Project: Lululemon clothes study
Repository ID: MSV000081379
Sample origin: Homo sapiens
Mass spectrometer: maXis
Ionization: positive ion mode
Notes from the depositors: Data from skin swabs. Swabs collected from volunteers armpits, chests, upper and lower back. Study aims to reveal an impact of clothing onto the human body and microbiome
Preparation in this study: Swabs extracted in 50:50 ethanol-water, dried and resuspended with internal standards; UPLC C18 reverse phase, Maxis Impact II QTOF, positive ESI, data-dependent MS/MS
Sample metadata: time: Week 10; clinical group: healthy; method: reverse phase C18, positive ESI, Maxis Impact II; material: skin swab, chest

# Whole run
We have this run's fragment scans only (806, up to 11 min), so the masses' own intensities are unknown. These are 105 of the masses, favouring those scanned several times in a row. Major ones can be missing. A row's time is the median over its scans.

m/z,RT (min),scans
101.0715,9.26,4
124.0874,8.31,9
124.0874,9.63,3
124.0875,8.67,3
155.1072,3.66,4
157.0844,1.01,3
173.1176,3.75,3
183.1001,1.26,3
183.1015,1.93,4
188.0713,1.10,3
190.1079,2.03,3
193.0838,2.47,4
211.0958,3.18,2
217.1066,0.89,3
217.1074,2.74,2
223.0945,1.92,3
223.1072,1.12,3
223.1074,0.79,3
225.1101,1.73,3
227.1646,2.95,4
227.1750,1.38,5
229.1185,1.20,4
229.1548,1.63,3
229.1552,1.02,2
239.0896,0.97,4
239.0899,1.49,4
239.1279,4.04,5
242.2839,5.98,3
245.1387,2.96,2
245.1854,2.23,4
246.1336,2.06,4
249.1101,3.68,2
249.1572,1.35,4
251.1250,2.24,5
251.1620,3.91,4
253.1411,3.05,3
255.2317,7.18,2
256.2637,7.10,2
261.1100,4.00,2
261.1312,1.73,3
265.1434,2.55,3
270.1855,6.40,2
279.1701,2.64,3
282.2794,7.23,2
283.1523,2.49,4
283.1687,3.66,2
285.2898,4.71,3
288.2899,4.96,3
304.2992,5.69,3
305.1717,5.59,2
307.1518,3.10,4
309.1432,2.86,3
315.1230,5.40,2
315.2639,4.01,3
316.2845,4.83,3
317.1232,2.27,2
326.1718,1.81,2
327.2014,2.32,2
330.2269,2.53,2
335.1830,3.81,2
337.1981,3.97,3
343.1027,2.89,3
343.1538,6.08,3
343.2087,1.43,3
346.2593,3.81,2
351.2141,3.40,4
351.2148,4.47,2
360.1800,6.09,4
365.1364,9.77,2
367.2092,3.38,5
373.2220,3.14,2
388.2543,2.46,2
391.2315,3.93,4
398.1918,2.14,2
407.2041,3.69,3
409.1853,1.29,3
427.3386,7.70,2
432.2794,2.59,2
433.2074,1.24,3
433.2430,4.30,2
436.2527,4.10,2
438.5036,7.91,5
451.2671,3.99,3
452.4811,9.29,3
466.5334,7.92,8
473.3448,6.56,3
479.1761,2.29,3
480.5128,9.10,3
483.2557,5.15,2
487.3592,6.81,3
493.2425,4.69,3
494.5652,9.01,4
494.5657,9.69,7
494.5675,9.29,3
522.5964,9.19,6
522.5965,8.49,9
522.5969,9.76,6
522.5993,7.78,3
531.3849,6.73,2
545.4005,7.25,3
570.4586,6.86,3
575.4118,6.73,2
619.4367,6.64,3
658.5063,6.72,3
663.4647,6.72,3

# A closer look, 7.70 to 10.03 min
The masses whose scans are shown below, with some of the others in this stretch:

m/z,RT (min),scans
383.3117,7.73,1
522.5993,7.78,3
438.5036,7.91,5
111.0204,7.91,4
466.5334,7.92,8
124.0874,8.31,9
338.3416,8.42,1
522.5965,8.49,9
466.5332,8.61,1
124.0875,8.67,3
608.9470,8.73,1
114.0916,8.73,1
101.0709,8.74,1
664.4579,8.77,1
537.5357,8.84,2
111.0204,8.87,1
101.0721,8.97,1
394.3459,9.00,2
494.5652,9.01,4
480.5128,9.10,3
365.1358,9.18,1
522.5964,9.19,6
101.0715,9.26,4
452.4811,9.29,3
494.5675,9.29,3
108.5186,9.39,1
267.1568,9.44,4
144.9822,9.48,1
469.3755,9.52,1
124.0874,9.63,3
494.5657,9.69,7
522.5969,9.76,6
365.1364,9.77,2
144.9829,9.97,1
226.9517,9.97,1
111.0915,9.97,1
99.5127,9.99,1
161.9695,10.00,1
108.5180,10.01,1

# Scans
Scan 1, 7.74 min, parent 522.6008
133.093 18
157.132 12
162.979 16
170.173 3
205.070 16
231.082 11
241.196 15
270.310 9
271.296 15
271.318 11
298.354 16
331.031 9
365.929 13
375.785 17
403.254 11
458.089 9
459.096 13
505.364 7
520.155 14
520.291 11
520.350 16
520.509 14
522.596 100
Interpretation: Best ion formula, uncertain: C36H76N+. A better scan would help confirm this. Some main peaks are unassigned, so the spectrum may be mixed.

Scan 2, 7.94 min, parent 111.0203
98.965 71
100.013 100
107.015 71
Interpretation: Best ion formula, uncertain: C2H8O3P+. Some main peaks are unassigned, so the spectrum may be mixed.

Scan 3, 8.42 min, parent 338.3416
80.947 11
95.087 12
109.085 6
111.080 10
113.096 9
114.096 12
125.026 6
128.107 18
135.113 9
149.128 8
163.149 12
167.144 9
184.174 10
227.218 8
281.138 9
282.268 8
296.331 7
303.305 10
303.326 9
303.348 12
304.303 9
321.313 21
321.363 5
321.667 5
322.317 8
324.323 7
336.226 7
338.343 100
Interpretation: Likely formula C22H43NO ([M+H]+, ion C22H44NO+).

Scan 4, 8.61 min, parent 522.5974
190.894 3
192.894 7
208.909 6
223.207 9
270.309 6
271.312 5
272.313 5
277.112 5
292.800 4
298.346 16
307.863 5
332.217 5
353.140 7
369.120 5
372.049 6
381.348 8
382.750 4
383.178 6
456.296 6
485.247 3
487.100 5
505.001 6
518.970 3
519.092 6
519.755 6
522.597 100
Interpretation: Best ion formula, uncertain: C36H76N+.

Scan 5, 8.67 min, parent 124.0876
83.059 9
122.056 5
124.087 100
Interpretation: Best ion formula, uncertain: C6H10N3+. A better scan would help confirm this.
Peaks: 83.059 C4H7N2+ | 124.087 precursor

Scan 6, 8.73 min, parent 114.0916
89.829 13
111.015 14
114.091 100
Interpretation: Best ion formula, uncertain: C6H12NO+. A better scan would help confirm this.

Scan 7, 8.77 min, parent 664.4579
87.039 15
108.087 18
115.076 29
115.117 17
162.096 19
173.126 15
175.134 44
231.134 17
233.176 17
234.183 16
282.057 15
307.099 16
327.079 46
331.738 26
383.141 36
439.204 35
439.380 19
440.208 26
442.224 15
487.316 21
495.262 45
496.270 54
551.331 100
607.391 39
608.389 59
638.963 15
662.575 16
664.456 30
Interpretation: Best ion formula, uncertain: C42H64O4P+. What was isolated is the M+1 isotope of that ion.

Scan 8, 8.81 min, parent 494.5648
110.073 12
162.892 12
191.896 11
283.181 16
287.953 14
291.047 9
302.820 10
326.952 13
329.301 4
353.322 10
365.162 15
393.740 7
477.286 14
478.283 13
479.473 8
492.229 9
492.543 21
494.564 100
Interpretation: Best ion formula, uncertain: C34H72N+. A better scan would help confirm this. Some main peaks are unassigned, so the spectrum may be mixed.

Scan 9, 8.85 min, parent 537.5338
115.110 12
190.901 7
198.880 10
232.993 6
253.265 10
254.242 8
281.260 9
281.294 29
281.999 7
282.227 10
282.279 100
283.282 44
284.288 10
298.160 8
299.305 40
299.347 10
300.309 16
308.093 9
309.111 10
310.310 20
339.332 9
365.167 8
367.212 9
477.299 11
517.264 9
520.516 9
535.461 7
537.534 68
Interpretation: Likely formula C34H68N2O2 ([M+H]+, ion C34H69N2O2+).
Peaks: 115.110 C7H15O+ | 253.265 C16H33N2+ | 281.260 C17H33N2O+ | 281.294 C18H37N2+ | 282.279 C18H36NO+ | 299.305 C18H39N2O+ | 310.310 C20H40NO+ | 537.534 precursor
Ranked candidates for C34H68N2O2 [M+H]+: 0.28 N-[2-(hexadecanoylamino)ethyl]hexadecanamide, CCCCCCCCCCCCCCCC(=O)NCCNC(=O)CCCCCCCCCCCCCCC | 0.05 2-hexyl-N-[2-(2-hexyldecanoylamino)ethyl]decanamide, CCCCCCCCC(CCCCCC)C(=O)NCCNC(=O)C(CCCCCC)CCCCCCCC | 0.67 none of these

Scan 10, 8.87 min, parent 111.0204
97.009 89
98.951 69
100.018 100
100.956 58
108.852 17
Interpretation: Best ion formula, uncertain: C2H8O3P+.

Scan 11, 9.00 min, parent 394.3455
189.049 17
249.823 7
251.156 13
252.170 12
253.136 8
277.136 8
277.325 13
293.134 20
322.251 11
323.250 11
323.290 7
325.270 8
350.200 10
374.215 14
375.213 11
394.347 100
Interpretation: Best ion formula, uncertain: C28H44N+. A better scan would help confirm this.

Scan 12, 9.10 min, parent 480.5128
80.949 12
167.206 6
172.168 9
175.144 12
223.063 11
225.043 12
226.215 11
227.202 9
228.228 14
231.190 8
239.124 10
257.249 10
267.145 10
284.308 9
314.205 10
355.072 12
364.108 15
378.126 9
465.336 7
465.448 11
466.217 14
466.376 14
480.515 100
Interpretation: Best ion formula, uncertain: C32H66NO+. A better scan would help confirm this. Some main peaks are unassigned, so the spectrum may be mixed.

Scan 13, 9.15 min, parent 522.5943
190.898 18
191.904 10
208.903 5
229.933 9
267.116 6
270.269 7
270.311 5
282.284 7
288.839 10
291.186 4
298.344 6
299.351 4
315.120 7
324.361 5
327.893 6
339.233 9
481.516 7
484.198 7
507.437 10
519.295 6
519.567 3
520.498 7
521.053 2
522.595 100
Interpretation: Best ion formula, uncertain: C36H76N+. A better scan would help confirm this.

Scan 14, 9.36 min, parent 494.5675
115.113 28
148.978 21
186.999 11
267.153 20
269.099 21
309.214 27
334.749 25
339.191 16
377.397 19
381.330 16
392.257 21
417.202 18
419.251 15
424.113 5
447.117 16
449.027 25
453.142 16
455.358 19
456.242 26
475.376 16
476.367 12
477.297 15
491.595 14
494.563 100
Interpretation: Best ion formula, uncertain: C34H72N+. A better scan would help confirm this. Some main peaks are unassigned, so the spectrum may be mixed.

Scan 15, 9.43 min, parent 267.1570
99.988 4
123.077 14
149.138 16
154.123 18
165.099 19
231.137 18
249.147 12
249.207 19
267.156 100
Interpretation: Best ion formula, uncertain: C15H23O4+. A better scan would help confirm this.

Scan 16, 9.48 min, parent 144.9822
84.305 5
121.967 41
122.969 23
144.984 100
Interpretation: Best ion formula, uncertain: C5H2N2NaS+. A better scan would help confirm this.

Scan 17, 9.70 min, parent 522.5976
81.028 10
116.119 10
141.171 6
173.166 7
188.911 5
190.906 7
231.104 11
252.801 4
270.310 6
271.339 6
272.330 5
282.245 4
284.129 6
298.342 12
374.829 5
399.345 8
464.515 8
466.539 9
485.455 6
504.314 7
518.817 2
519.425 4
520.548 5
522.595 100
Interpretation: Best ion formula, uncertain: C36H76N+. A better scan would help confirm this.

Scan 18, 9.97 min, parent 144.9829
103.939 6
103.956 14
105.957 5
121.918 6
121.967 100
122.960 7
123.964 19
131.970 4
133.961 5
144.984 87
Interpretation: Reads as inorganic or metal-containing ion.

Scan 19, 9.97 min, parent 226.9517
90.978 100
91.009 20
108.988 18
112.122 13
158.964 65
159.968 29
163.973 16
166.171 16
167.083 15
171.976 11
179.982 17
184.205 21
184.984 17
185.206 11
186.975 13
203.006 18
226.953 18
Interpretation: Reads as salt cluster ion. A better scan would help confirm this.

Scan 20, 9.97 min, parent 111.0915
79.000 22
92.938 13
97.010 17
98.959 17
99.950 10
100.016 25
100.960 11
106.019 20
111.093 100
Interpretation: Best ion formula, uncertain: C6H11N2+.

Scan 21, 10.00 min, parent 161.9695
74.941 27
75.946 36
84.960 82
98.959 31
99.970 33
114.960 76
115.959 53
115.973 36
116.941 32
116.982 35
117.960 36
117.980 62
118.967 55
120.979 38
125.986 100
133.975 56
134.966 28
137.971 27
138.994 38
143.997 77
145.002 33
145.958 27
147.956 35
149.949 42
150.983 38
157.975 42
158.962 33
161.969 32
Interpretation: Reads as inorganic or metal-containing ion. A better scan would help confirm this.

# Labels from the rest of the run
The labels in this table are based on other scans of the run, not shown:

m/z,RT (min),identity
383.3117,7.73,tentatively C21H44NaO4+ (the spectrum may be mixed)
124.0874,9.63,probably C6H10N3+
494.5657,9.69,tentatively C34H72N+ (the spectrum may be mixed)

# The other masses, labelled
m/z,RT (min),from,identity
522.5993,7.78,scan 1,tentatively C36H76N+ (the spectrum may be mixed)
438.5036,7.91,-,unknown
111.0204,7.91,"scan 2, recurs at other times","tentatively C2H8O3P+ (the spectrum may be mixed) (perhaps background, or a peak's tail)"
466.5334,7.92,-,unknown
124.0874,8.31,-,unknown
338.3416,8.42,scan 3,probably C22H43NO [M+H]+
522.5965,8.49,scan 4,tentatively C36H76N+
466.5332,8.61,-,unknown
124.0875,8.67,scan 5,tentatively C6H10N3+
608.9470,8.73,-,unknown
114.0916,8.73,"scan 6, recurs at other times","tentatively C6H12NO+ (perhaps background, or a peak's tail)"
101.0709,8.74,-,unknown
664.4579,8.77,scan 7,perhaps an isotope peak of C42H64O4P+
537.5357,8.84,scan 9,probably C34H68N2O2 [M+H]+
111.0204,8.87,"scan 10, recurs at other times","tentatively C2H8O3P+ (perhaps background, or a peak's tail)"
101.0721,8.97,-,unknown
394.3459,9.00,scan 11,tentatively C28H44N+
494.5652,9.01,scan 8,tentatively C34H72N+ (the spectrum may be mixed)
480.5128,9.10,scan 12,tentatively C32H66NO+ (the spectrum may be mixed)
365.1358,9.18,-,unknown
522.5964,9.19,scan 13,tentatively C36H76N+
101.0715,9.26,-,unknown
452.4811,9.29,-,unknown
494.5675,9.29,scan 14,tentatively C34H72N+ (the spectrum may be mixed)
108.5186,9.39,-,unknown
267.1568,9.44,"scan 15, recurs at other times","tentatively C15H23O4+ (perhaps background, or a peak's tail)"
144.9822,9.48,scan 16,tentatively C5H2N2NaS+
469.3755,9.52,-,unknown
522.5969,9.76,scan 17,tentatively C36H76N+
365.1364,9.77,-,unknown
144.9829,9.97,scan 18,probably an inorganic or metal-containing ion
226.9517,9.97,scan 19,probably a salt cluster ion
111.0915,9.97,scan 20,tentatively C6H11N2+
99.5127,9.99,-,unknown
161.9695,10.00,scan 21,probably an inorganic or metal-containing ion
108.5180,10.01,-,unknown